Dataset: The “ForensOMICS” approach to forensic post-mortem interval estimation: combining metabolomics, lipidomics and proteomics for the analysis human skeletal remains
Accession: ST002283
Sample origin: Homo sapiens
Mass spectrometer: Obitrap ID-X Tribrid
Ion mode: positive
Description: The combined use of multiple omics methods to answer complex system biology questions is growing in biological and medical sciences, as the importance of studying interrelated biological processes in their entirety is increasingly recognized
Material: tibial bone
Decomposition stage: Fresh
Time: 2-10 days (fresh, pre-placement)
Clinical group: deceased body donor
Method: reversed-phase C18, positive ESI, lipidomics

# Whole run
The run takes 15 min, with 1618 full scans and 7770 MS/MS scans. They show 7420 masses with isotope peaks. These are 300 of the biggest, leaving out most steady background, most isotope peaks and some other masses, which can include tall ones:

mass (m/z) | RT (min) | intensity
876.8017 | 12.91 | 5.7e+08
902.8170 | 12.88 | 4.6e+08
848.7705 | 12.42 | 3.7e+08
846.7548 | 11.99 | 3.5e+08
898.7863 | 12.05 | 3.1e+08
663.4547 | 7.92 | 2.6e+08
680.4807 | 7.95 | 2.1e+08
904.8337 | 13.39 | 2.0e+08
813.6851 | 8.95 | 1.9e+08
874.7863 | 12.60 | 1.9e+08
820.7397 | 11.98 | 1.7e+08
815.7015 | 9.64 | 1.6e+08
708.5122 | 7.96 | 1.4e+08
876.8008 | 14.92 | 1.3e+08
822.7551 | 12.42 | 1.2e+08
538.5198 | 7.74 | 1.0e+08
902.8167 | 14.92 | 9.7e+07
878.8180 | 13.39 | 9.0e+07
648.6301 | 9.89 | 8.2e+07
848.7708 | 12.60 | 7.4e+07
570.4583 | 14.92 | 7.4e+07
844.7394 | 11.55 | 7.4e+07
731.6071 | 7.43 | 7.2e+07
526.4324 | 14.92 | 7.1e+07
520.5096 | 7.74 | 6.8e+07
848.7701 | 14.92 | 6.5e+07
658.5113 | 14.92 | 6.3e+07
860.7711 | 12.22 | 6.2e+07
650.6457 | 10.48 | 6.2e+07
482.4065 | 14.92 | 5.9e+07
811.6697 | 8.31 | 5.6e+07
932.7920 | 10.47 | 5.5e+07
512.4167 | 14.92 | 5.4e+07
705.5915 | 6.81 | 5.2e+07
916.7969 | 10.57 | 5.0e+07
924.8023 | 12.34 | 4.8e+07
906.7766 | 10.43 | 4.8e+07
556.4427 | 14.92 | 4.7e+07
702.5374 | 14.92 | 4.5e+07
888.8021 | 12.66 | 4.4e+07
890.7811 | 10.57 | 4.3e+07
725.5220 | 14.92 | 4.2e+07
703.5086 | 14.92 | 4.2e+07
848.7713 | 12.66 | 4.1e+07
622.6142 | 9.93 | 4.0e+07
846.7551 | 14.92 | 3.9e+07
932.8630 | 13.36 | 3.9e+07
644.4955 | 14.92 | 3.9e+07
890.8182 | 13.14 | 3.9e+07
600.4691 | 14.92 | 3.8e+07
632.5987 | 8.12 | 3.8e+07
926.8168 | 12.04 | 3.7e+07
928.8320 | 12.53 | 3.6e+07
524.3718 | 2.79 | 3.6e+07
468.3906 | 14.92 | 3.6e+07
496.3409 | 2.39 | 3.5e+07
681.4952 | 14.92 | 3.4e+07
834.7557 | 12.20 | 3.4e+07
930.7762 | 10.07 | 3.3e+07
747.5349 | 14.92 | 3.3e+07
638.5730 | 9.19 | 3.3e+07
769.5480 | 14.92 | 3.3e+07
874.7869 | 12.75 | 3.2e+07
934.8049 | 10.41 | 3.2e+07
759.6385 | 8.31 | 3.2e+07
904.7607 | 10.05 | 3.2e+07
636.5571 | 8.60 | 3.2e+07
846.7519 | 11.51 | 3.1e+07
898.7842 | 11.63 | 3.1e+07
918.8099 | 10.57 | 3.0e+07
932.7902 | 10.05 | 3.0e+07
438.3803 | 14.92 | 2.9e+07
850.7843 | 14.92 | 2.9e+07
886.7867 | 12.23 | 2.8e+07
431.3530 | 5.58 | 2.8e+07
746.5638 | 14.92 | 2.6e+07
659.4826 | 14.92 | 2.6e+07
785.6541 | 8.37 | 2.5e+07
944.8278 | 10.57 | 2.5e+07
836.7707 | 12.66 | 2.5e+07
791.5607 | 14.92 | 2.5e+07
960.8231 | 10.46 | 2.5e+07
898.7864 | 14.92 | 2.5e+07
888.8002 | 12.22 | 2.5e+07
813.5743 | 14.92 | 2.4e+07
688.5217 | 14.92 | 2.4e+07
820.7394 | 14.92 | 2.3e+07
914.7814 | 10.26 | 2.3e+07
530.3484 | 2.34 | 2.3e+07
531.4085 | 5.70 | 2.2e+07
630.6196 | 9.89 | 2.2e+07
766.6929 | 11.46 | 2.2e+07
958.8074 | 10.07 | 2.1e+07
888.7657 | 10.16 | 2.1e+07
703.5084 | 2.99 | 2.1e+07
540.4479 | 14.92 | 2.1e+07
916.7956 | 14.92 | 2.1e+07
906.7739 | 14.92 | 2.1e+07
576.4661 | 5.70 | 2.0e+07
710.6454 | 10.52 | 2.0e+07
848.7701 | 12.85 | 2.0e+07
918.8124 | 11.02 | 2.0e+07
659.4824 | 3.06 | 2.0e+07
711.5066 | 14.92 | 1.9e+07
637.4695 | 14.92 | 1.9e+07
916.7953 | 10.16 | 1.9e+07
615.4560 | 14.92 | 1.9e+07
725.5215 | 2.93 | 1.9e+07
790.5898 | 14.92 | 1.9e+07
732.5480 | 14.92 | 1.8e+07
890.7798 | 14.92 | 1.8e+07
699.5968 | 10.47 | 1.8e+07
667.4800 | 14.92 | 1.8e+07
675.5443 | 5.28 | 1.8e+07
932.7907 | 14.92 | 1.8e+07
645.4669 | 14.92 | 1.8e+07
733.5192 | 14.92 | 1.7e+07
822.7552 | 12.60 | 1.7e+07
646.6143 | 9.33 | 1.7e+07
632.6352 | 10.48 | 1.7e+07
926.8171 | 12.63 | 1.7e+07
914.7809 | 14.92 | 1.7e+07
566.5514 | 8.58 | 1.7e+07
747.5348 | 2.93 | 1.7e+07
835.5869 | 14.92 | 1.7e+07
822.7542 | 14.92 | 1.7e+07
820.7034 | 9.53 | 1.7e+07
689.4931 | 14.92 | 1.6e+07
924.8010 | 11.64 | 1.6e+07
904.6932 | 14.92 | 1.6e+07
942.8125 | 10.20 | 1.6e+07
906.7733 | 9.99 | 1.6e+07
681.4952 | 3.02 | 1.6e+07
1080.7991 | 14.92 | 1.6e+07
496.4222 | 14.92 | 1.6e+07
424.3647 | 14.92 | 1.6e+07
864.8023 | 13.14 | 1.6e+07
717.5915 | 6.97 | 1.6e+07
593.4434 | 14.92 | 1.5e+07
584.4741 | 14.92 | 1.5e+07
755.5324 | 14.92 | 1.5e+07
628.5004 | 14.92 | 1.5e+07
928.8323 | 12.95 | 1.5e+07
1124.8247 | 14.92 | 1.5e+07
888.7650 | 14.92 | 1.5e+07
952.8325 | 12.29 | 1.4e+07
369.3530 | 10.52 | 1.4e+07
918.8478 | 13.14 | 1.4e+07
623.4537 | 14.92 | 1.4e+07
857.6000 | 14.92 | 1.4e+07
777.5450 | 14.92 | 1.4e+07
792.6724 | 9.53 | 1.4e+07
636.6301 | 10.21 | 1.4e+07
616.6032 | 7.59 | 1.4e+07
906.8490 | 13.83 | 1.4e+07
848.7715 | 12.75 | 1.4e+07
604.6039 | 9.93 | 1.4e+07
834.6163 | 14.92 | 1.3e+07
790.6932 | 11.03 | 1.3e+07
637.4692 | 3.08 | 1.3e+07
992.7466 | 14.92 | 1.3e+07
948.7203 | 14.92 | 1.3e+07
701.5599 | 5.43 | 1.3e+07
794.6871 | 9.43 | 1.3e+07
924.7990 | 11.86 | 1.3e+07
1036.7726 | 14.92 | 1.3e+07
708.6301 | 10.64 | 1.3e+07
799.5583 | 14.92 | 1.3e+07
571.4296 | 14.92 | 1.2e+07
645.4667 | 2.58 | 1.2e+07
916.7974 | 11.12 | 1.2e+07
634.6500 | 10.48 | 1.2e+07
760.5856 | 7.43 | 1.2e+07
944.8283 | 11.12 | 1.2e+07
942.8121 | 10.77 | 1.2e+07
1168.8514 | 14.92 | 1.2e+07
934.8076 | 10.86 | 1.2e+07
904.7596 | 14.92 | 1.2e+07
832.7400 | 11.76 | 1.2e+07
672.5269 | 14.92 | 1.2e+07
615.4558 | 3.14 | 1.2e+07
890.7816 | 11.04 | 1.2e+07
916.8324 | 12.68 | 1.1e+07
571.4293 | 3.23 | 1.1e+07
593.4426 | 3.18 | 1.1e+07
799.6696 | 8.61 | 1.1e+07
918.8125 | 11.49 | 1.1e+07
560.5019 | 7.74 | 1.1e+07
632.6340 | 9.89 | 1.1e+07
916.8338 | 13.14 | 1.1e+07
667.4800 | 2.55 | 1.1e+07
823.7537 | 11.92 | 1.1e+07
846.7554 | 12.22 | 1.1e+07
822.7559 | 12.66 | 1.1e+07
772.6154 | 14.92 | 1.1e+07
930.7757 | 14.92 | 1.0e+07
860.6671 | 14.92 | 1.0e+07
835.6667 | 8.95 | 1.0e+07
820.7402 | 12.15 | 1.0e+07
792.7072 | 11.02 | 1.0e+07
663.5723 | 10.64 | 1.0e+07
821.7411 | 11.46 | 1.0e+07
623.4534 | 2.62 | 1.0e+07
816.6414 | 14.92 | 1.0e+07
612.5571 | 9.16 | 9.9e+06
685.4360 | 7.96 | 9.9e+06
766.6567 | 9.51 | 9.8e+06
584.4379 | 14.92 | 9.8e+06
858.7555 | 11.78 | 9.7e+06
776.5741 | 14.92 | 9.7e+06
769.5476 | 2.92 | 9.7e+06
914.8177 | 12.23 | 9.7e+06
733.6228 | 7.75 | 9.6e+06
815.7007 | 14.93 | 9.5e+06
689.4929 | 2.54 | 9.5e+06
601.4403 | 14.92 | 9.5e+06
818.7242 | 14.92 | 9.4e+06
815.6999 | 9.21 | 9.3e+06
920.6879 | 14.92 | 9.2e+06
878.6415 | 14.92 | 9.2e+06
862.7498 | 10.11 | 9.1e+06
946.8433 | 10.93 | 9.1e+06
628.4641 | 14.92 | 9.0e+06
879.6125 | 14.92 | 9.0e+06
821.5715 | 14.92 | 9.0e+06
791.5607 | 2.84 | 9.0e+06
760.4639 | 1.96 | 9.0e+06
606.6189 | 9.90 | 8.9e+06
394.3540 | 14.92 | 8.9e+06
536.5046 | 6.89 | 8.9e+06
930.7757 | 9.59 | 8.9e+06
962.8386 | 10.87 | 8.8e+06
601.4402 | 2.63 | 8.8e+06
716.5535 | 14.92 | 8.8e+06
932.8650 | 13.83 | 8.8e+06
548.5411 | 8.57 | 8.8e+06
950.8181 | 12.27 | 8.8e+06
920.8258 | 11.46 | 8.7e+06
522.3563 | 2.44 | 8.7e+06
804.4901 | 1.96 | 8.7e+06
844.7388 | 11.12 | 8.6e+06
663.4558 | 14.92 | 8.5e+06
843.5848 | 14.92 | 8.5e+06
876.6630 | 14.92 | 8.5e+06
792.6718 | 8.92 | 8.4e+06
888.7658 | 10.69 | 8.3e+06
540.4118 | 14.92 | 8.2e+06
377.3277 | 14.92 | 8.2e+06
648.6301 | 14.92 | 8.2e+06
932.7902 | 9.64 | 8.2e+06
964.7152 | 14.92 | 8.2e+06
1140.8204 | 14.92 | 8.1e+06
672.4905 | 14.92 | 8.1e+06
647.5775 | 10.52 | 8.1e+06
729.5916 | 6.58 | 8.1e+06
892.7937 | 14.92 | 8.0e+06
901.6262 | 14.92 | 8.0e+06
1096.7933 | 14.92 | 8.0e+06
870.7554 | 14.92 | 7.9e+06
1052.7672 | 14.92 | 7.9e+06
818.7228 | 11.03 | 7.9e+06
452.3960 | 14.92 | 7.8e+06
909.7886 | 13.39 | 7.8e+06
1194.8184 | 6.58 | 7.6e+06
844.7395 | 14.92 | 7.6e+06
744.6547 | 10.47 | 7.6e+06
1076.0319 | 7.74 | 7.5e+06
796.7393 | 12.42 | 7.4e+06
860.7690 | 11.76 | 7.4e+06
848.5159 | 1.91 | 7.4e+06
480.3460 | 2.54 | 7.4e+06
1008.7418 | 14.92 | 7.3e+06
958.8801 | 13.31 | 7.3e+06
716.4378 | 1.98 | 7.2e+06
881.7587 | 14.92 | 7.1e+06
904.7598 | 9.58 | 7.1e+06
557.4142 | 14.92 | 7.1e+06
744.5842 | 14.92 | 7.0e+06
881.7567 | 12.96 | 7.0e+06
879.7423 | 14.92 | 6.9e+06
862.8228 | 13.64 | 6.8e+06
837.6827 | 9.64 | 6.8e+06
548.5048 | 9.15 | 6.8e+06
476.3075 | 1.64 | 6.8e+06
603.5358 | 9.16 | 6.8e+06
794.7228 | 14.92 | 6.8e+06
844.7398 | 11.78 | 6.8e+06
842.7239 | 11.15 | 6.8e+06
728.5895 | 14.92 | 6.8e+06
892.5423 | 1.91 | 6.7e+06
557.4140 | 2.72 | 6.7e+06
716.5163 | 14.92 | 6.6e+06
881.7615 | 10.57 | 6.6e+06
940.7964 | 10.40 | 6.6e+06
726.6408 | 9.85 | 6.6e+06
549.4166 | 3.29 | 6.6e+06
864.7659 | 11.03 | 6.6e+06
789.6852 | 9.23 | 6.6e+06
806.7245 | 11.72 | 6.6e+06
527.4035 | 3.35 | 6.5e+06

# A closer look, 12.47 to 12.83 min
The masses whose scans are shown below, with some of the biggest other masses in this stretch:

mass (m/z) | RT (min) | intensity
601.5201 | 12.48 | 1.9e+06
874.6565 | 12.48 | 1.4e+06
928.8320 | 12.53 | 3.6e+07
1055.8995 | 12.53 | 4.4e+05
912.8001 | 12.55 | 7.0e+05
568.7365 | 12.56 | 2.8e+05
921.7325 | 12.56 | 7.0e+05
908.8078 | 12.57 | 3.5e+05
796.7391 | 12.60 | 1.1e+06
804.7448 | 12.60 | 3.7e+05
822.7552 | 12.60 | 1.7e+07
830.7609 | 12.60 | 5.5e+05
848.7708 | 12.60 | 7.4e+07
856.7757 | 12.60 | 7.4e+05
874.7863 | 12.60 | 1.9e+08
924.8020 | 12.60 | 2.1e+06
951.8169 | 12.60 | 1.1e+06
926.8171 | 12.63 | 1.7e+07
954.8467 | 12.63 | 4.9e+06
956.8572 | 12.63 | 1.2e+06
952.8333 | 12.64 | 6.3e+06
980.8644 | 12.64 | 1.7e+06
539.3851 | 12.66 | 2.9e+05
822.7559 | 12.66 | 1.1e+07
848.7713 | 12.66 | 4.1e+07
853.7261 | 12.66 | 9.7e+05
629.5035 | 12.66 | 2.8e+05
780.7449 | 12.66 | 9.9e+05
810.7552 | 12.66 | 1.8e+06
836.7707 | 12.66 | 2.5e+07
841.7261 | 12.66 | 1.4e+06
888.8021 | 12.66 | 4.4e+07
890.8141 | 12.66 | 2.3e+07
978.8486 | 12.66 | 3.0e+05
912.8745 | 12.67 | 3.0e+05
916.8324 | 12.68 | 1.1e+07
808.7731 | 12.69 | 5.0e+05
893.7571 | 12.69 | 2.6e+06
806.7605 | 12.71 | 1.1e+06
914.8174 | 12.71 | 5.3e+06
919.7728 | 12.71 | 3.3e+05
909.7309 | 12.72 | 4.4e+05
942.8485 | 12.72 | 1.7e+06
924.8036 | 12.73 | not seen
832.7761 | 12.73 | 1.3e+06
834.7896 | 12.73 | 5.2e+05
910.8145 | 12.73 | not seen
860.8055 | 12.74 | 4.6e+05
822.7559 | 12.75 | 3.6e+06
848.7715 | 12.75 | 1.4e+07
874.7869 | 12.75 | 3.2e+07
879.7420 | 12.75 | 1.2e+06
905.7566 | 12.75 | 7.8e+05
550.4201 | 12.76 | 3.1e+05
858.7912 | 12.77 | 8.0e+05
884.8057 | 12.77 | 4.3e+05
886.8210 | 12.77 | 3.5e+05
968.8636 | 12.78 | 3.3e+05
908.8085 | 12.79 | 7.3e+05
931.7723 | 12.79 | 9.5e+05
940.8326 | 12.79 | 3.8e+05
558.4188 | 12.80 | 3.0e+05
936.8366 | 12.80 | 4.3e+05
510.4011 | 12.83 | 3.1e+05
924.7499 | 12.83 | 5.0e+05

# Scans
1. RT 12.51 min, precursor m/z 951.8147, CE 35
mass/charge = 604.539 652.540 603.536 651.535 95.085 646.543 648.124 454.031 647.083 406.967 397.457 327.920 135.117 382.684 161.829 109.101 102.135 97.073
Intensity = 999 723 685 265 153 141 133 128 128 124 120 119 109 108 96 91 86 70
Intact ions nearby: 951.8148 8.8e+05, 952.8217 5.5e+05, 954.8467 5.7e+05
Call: Ion formula probably C60H107N2O6+. Another ion of the same compound would help confirm this. (p = 0.59).
Fragment ions: 95.085: C7H11+ | 109.101: C8H13+ | 135.117: C10H15+ | 603.536: C39H71O4+ | 651.535: C43H71O4+ | 652.540: C38H72N2O6+•

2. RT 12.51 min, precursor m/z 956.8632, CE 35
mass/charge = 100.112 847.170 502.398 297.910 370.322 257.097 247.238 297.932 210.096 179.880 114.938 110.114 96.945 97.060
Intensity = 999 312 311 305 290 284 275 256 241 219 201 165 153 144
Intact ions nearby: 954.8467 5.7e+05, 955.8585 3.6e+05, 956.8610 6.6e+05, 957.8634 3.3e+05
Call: Ion formula probably C61H114NO6+.

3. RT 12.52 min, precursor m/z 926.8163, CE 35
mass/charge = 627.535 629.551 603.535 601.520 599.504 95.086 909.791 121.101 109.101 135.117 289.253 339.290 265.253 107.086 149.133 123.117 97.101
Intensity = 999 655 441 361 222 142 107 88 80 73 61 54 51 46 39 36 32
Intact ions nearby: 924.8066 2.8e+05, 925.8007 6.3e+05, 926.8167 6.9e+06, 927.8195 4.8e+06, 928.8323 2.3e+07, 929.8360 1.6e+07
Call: Lipid: TG 56:5 (C59H104O6, [M+NH4]+).
Fragment ions: 95.086: C7H11+ | 107.086: C8H11+ | 109.101: C8H13+ | 121.101: C9H13+ | 135.117: C10H15+ | 265.253: C18H33O+ | 289.253: C20H33O+ | 339.290: C21H39O3+ | 599.504: C39H67O4+ | 601.520: C39H69O4+ | 603.535: C39H71O4+ | 627.535: C41H71O4+ | 629.551: C41H73O4+ | 909.791: C59H105O6+ (loss of NH3)

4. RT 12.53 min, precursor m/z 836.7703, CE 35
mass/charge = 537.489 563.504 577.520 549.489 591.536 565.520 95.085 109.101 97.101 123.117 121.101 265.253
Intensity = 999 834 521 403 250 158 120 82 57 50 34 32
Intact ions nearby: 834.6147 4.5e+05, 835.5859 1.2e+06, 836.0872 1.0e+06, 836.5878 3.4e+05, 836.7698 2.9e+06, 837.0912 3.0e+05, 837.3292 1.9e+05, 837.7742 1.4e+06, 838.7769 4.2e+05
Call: Lipid: TG 49:1 (C52H98O6, [M+NH4]+).
Fragment ions: 95.085: C7H11+ | 97.101: C7H13+ | 109.101: C8H13+ | 123.117: C9H15+ | 537.489: C34H65O4+ | 549.489: C35H65O4+ | 563.504: C36H67O4+ | 565.520: C36H69O4+ | 577.520: C37H69O4+ | 591.536: C38H71O4+

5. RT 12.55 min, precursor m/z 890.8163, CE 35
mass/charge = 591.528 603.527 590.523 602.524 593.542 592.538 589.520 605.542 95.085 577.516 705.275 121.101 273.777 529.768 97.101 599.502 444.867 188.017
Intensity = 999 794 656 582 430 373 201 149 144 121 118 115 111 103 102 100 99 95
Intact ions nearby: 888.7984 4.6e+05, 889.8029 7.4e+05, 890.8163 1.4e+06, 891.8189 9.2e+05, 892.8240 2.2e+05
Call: The ion is C56H108NO6+.

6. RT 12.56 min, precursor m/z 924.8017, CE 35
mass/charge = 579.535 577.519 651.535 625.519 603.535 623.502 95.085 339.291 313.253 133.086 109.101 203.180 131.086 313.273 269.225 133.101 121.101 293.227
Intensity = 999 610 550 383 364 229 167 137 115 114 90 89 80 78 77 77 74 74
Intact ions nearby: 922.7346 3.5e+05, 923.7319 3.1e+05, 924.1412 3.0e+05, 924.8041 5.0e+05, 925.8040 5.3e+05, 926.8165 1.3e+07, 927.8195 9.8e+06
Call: Ion formula probably C59H106NO6+.
Fragment ions: 95.085: C7H11+ | 109.101: C8H13+ | 121.101: C9H13+ | 131.086: C10H11+ | 203.180: C15H23+ | 269.225: C20H29+ | 293.227: C22H29+ | 313.253: C22H33O+ | 313.273: C19H37O3+ | 339.291: C24H37N+• | 577.519: C37H69O4+ | 579.535: C37H71O4+ | 603.535: C39H71O4+ | 623.502: C41H67O4+ | 625.519: C41H69O4+ | 651.535: C43H71O4+

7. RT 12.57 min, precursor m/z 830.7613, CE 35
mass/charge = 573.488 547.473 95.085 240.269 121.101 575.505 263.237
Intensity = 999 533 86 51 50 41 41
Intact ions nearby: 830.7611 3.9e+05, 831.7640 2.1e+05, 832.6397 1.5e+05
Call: Ion formula probably C53H100NO5+.
Fragment ions: 95.085: C7H11+ | 121.101: C9H13+ | 240.269: C16H34N+ | 263.237: C18H31O+ | 547.473: C35H63O4+ | 573.488: C37H65O4+ | 575.505: C37H67O4+

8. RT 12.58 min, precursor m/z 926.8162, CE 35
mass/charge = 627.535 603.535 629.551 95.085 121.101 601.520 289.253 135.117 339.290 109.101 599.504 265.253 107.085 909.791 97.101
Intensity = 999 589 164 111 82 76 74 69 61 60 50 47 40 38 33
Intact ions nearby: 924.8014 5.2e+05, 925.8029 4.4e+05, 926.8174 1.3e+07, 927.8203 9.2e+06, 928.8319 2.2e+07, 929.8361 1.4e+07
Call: [M+NH4]+ of TG 56:5, C59H104O6 (rule-based lipid annotation). Sum composition; the individual chains are not resolved.
Fragment ions: 95.085: C7H11+ | 107.085: C8H11+ | 109.101: C8H13+ | 121.101: C9H13+ | 135.117: C10H15+ | 265.253: C18H33O+ | 289.253: C20H33O+ | 339.290: C21H39O3+ | 599.504: C39H67O4+ | 601.520: C39H69O4+ | 603.535: C39H71O4+ | 627.535: C41H71O4+ | 629.551: C41H73O4+

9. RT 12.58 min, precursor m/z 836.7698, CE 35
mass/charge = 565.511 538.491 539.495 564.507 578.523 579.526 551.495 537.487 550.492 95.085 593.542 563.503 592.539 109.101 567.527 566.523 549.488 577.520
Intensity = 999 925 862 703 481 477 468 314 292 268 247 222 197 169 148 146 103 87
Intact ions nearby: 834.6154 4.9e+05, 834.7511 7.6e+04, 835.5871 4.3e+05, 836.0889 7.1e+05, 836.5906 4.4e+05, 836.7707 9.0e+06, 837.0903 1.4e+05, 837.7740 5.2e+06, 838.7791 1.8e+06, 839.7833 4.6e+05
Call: Lipid: TG 49:1 (C52H98O6, [M+NH4]+).
Fragment ions: 95.085: C7H11+ | 109.101: C8H13+ | 537.487: C34H65O4+ | 549.488: C35H65O4+ | 563.503: C36H67O4+ | 577.520: C37H69O4+

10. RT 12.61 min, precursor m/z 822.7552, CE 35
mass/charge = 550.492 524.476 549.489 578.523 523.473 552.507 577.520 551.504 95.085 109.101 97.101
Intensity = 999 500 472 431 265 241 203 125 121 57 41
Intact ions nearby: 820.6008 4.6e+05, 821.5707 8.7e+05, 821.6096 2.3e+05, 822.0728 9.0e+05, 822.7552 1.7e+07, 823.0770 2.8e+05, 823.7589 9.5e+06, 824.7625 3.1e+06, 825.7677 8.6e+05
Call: [M+NH4]+ of TG 48:1, C51H96O6 (rule-based lipid annotation).
Fragment ions: 95.085: C7H11+ | 97.101: C7H13+ | 109.101: C8H13+ | 523.473: C33H63O4+ | 549.489: C35H65O4+ | 551.504: C35H67O4+ | 577.520: C37H69O4+

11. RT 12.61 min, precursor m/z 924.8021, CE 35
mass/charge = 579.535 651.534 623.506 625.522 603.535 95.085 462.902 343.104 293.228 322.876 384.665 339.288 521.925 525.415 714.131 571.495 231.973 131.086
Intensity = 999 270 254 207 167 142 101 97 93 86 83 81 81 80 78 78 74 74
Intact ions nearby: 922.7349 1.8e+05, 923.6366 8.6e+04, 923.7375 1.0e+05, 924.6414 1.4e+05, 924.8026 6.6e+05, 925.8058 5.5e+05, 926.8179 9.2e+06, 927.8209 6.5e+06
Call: Ion C59H106NO6+, likely [M+NH4]+ of C59H102O6; structure open. (p = 0.99). Likely class: Glycerolipids.
Fragment ions: 95.085: C7H11+ | 131.086: C10H11+ | 525.415: C31H57O6+ | 571.495: C34H67O6+ | 579.535: C37H71O4+ | 603.535: C39H71O4+ | 651.534: C43H71O4+

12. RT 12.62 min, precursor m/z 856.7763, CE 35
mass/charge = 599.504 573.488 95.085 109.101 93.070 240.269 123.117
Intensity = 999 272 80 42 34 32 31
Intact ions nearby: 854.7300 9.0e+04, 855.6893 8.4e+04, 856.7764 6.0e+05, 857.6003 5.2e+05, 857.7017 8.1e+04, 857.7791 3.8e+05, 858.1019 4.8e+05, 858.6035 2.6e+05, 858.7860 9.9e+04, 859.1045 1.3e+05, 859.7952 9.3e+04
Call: Ion C55H102NO5+, likely [M+NH4]+ of C55H98O5; structure open. (p = 0.94). Likely class: Glycerolipids.
Fragment ions: 95.085: C7H11+ | 109.101: C8H13+ | 573.488: C37H65O4+ | 599.504: C39H67O4+

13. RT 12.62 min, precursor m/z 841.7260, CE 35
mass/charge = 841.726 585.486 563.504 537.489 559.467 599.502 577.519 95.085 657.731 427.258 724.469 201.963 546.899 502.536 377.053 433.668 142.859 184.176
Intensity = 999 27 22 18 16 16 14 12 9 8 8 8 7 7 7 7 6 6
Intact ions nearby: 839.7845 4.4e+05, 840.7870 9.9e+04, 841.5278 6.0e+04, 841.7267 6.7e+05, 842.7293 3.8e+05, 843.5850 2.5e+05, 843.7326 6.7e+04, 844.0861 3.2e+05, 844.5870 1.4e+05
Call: Appears at about the same time as scan 4, and together they fit one molecule, C52H98O6, as [M+NH4]+ there and [M+Na]+ here. That would make the ion C52H98NaO6+.
Fragment ions: 95.085: C7H11+ | 537.489: C34H65O4+ | 563.504: C36H67O4+ | 577.519: C37H69O4+ | 585.486: C36H66NaO4+ | 599.502: C37H68NaO4+ | 841.726: C52H98NaO6+ precursor

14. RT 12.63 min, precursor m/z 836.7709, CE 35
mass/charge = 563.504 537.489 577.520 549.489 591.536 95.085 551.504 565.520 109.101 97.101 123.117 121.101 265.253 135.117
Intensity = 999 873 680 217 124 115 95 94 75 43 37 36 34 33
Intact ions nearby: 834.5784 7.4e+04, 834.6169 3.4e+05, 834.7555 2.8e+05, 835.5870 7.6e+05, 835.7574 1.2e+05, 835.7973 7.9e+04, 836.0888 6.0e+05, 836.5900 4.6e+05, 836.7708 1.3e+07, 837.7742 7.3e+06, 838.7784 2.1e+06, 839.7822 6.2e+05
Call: Lipid: TG 49:1 (C52H98O6, [M+NH4]+).
Fragment ions: 95.085: C7H11+ | 97.101: C7H13+ | 109.101: C8H13+ | 537.489: C34H65O4+ | 549.489: C35H65O4+ | 551.504: C35H67O4+ | 563.504: C36H67O4+ | 565.520: C36H69O4+ | 577.520: C37H69O4+ | 591.536: C38H71O4+

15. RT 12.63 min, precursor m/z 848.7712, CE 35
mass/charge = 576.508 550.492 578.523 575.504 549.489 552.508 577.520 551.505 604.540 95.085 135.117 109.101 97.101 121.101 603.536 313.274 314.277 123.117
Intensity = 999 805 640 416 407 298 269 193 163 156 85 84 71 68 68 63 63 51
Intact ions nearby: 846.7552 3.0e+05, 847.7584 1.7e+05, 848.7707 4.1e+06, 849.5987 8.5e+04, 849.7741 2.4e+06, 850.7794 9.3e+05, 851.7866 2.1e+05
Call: triacylglycerol; TG 50:2; C53H98O6; [M+NH4]+.
Fragment ions: 95.085: C7H11+ | 97.101: C7H13+ | 109.101: C8H13+ | 121.101: C9H13+ | 123.117: C9H15+ | 135.117: C10H15+ | 313.274: C19H37O3+ | 549.489: C35H65O4+ | 551.505: C35H67O4+ | 575.504: C37H67O4+ | 577.520: C37H69O4+ | 603.536: C39H71O4+

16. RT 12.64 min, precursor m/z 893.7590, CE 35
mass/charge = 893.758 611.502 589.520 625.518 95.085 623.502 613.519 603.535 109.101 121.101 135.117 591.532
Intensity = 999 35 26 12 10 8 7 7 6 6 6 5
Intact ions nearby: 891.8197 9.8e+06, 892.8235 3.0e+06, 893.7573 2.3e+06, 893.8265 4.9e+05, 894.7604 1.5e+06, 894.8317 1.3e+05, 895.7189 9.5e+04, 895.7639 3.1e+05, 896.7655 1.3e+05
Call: Ion C56H102NaO6+, likely [M+Na]+ of C56H102O6; structure open. (p = 0.96). Likely class: Glycerolipids.
Fragment ions: 95.085: C7H11+ | 109.101: C8H13+ | 121.101: C9H13+ | 135.117: C10H15+ | 589.520: C38H69O4+ | 591.532: C36H72NaO4+ | 603.535: C39H71O4+ | 613.519: C40H69O4+ | 623.502: C39H68NaO4+ | 893.758: C56H102NaO6+ precursor

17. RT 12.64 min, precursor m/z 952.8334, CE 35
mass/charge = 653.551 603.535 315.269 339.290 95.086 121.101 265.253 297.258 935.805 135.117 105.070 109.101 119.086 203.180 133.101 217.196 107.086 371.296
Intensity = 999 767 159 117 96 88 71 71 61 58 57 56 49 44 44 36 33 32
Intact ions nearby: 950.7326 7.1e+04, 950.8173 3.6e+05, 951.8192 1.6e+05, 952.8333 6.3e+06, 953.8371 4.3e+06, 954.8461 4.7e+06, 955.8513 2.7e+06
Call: [M+NH4]+ of TG 58:6, C61H106O6 (rule-based lipid annotation). Sum composition; the individual chains are not resolved.
Fragment ions: 95.086: C7H11+ | 105.070: C8H9+ | 109.101: C8H13+ | 119.086: C9H11+ | 121.101: C9H13+ | 135.117: C10H15+ | 203.180: C15H23+ | 265.253: C18H33O+ | 297.258: C22H33+ | 315.269: C22H35O+ | 339.290: C21H39O3+ | 603.535: C39H71O4+ | 653.551: C43H73O4+ | 935.805: C61H107O6+ (loss of NH3)

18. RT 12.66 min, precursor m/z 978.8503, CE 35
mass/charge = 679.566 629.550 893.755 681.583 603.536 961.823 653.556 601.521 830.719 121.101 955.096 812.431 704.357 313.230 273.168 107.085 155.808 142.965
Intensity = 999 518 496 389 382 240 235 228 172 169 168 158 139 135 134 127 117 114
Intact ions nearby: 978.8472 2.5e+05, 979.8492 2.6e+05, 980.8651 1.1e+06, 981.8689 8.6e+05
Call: The ion is C63H112NO6+. (p = 1.00). Likely class: Glycerolipids.
Fragment ions: 107.085: C8H11+ | 121.101: C9H13+ | 601.521: C39H69O4+ | 603.536: C39H71O4+ | 629.550: C41H73O4+ | 679.566: C45H75O4+ | 681.583: C45H77O4+ | 961.823: C63H109O6+ (loss of NH3)

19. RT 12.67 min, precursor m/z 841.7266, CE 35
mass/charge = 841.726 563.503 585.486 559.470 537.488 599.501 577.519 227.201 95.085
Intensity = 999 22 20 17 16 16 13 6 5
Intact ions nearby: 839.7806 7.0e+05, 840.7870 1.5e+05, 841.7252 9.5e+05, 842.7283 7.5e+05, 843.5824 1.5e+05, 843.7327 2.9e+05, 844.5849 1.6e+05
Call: Elutes with scan 4, and together they fit one molecule, C52H98O6, as [M+NH4]+ there and [M+Na]+ here. The ion is then C52H98NaO6+.
Fragment ions: 95.085: C7H11+ | 227.201: C14H27O2+ | 537.488: C34H65O4+ | 563.503: C36H67O4+ | 577.519: C37H69O4+ | 585.486: C36H66NaO4+ | 599.501: C37H68NaO4+ | 841.726: C52H98NaO6+ precursor

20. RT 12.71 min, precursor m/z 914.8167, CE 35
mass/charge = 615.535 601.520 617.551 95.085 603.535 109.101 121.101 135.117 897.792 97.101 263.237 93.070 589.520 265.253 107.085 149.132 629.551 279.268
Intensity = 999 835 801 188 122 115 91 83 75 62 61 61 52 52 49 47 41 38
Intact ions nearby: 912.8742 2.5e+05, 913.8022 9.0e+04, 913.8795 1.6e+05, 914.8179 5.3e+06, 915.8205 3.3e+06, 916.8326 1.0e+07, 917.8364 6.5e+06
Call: Level 3: TG 55:4 | C58H104O6 | [M+NH4]+.
Fragment ions: 93.070: C7H9+ | 95.085: C7H11+ | 97.101: C7H13+ | 107.085: C8H11+ | 109.101: C8H13+ | 121.101: C9H13+ | 135.117: C10H15+ | 149.132: C11H17+ | 263.237: C18H31O+ | 265.253: C18H33O+ | 589.520: C38H69O4+ | 601.520: C39H69O4+ | 603.535: C39H71O4+ | 615.535: C40H71O4+ | 617.551: C40H73O4+ | 629.551: C41H73O4+ | 897.792: C58H105O6+ (loss of NH3)

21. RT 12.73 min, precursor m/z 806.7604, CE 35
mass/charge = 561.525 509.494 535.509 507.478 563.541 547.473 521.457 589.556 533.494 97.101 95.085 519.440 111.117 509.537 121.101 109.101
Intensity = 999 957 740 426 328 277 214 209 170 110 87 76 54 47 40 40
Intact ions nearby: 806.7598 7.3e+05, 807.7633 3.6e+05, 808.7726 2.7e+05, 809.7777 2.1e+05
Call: Ion formula probably C51H100NO5+.
Fragment ions: 95.085: C7H11+ | 97.101: C7H13+ | 109.101: C8H13+ | 111.117: C8H15+ | 121.101: C9H13+ | 507.478: C33H63O3+ | 509.494: C33H65O3+ | 521.457: C33H61O4+ | 533.494: C35H65O3+ | 535.509: C35H67O3+ | 561.525: C37H69O3+ | 563.541: C37H71O3+ | 589.556: C39H73O3+

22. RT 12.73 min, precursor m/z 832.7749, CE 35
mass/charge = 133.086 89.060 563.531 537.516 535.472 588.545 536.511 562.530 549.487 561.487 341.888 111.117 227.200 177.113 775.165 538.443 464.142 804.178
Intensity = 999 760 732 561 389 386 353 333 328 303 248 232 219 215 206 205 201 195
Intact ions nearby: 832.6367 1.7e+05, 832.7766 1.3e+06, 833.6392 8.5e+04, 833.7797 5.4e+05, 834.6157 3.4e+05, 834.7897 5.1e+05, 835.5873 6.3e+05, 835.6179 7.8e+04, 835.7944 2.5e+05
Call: The ion is C53H102NO5+. A better scan would help confirm this.

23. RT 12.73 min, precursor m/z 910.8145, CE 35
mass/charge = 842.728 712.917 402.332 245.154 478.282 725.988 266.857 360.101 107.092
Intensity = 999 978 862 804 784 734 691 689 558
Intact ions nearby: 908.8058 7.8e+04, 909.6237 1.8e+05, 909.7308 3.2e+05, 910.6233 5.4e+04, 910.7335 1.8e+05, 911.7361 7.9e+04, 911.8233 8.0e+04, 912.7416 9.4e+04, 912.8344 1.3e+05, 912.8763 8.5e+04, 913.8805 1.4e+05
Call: Ion formula probably C59H106NO5+. What was isolated is the M+2 isotope of that ion.

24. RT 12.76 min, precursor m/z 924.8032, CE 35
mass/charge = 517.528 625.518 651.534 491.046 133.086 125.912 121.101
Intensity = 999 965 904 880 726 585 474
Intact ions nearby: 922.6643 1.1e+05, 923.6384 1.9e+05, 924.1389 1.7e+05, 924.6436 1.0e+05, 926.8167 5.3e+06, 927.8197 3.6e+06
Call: The ion is C59H106NO6+. (p = 0.92). Likely class: Glycerolipids.
Fragment ions: 121.101: C9H13+ | 625.518: C41H69O4+ | 651.534: C43H71O4+

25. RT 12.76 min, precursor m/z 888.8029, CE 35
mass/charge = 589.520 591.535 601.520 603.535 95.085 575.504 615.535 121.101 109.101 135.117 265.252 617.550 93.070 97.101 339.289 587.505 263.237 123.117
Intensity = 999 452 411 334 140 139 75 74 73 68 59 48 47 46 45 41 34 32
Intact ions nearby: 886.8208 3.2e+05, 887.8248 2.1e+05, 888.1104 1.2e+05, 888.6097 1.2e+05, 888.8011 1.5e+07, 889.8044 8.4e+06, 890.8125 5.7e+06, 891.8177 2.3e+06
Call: Elutes with scan 16, and together they fit one molecule, C56H102O6, as [M+Na]+ there and [M+NH4]+ here. triacylglycerol; TG 53:3; C56H102O6; [M+NH4]+.
Fragment ions: 93.070: C7H9+ | 95.085: C7H11+ | 97.101: C7H13+ | 109.101: C8H13+ | 121.101: C9H13+ | 135.117: C10H15+ | 265.252: C18H33O+ | 339.289: C21H39O3+ | 575.504: C37H67O4+ | 587.505: C38H67O4+ | 589.520: C38H69O4+ | 591.535: C38H71O4+ | 601.520: C39H69O4+ | 603.535: C39H71O4+ | 615.535: C40H71O4+ | 617.550: C40H73O4+

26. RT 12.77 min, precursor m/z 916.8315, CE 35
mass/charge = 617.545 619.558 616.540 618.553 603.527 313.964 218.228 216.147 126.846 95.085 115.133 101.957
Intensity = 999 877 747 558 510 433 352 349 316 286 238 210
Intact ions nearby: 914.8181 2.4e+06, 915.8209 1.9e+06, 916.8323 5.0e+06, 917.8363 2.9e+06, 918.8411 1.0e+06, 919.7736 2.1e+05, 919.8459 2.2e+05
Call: The ion is C58H110NO6+.

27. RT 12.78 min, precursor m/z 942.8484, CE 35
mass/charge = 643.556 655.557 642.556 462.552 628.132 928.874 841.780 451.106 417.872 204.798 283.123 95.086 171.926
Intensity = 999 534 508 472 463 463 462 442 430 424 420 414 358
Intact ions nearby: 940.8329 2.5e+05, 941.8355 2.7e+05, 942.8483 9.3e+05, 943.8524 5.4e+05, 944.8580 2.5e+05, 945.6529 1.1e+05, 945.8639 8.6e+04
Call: The ion is C60H112NO6+.

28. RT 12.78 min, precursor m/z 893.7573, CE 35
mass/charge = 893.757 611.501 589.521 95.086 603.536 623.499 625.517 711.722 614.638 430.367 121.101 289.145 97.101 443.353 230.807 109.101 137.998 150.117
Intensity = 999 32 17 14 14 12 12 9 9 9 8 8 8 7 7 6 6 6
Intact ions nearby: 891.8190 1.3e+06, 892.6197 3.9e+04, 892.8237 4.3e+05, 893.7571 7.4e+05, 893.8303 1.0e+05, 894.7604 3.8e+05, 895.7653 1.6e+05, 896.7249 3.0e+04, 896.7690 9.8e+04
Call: Elutes with scan 25, and the two masses fit one molecule, C56H102O6, as [M+NH4]+ there and [M+Na]+ here. That would make the ion C56H102NaO6+.
Fragment ions: 95.086: C7H11+ | 97.101: C7H13+ | 109.101: C8H13+ | 121.101: C9H13+ | 443.353: C29H47O3+ | 589.521: C38H69O4+ | 603.536: C39H71O4+ | 623.499: C39H68NaO4+ | 711.722: C46H95O4+ | 893.757: C56H102NaO6+ precursor

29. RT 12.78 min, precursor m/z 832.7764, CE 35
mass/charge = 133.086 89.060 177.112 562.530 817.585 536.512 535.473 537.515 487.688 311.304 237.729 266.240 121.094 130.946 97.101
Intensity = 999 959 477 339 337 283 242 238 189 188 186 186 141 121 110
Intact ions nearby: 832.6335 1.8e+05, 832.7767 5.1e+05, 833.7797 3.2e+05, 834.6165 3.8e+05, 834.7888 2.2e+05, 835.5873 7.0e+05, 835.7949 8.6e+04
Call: Ion formula probably C53H102NO5+.
Fragment ions: 97.101: C7H13+ | 535.473: C34H63O4+

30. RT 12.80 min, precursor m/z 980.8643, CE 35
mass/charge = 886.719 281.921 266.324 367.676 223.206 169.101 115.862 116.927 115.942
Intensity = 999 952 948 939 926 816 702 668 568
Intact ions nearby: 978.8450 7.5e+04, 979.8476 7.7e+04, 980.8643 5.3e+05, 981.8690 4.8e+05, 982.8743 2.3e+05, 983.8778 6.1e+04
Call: Ion formula probably C63H114NO6+. Some main peaks are unassigned, so the spectrum may be mixed.

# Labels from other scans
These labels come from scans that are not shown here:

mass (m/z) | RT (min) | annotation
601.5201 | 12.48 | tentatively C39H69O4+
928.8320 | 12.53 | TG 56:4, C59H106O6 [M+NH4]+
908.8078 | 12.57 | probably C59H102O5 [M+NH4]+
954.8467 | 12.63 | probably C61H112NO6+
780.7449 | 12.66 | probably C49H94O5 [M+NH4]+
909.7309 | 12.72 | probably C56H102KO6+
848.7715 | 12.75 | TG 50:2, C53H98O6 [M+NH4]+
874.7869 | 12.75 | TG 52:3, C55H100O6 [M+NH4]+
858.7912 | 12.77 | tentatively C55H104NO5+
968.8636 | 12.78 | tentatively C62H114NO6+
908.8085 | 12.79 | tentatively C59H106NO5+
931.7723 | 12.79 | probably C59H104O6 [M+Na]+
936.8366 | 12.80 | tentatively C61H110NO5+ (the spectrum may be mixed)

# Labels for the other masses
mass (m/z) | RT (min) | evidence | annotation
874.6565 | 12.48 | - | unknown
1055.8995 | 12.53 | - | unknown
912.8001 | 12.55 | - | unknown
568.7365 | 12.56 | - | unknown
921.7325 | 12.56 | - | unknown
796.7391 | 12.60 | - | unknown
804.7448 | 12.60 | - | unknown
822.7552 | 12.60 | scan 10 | TG 48:1, C51H96O6 [M+NH4]+
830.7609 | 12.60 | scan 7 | tentatively C53H100NO5+
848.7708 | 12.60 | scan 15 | TG 50:2, C53H98O6 [M+NH4]+
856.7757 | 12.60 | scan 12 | probably C55H98O5 [M+NH4]+
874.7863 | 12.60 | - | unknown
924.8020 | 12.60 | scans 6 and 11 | probably C59H102O6 [M+NH4]+
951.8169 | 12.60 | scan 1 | tentatively C60H107N2O6+
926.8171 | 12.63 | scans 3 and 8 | TG 56:5, C59H104O6 [M+NH4]+
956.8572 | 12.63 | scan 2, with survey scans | probably an isotope peak of 954.8467, and not the ion that its scan alone suggests
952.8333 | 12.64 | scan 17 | TG 58:6, C61H106O6 [M+NH4]+
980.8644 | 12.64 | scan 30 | tentatively C63H114NO6+ (the spectrum may be mixed)
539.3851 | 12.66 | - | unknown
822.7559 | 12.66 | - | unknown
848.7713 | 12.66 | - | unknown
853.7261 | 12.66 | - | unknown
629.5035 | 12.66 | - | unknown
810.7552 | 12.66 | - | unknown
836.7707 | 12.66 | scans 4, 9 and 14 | TG 49:1, C52H98O6 [M+NH4]+
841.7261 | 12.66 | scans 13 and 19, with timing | probably [M+Na]+ of the molecule that gives 836.7707 (TG 49:1)
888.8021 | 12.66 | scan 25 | TG 53:3, C56H102O6 [M+NH4]+
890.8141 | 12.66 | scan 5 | probably C56H108NO6+
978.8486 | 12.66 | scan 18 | C63H112NO6+
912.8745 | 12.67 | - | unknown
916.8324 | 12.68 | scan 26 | probably C58H110NO6+
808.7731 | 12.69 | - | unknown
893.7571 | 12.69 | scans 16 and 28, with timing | probably [M+Na]+ of the molecule that gives 888.8021 (TG 53:3)
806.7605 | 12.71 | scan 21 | tentatively C51H100NO5+
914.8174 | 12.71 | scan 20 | TG 55:4, C58H104O6 [M+NH4]+
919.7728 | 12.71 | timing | probably [M+Na]+ of the molecule that gives 914.8174 (TG 55:4)
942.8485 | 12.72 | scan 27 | probably C60H112NO6+
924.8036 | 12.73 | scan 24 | C59H106NO6+ (not in the survey scan, so doubtful)
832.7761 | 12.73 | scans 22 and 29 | probably C53H102NO5+
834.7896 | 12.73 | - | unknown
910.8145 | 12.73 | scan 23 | perhaps an isotope peak of C59H106NO5+ (not in the survey scan, so doubtful)
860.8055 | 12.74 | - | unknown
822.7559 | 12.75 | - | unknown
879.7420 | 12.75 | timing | probably [M+Na]+ of the molecule that gives 874.7869 (TG 52:3)
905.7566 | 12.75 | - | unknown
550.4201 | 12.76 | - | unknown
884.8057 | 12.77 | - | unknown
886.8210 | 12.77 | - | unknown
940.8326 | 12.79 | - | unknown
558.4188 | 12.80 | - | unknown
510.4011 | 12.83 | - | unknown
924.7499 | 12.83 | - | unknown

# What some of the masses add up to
- At 12.66 min, 2 masses probably come from one molecule, TG 53:3 (C56H102O6): 888.8021 [M+NH4]+ and 893.7571 [M+Na]+.
- At 12.66 min, 2 masses probably come from one molecule, TG 49:1 (C52H98O6): 836.7707 [M+NH4]+ and 841.7261 [M+Na]+.
- At 12.71 min, 2 masses probably come from one molecule, TG 55:4 (C58H104O6): 914.8174 [M+NH4]+ and 919.7728 [M+Na]+.
- At 12.75 min, 2 masses probably come from one molecule, TG 52:3 (C55H100O6): 874.7869 [M+NH4]+ and 879.7420 [M+Na]+.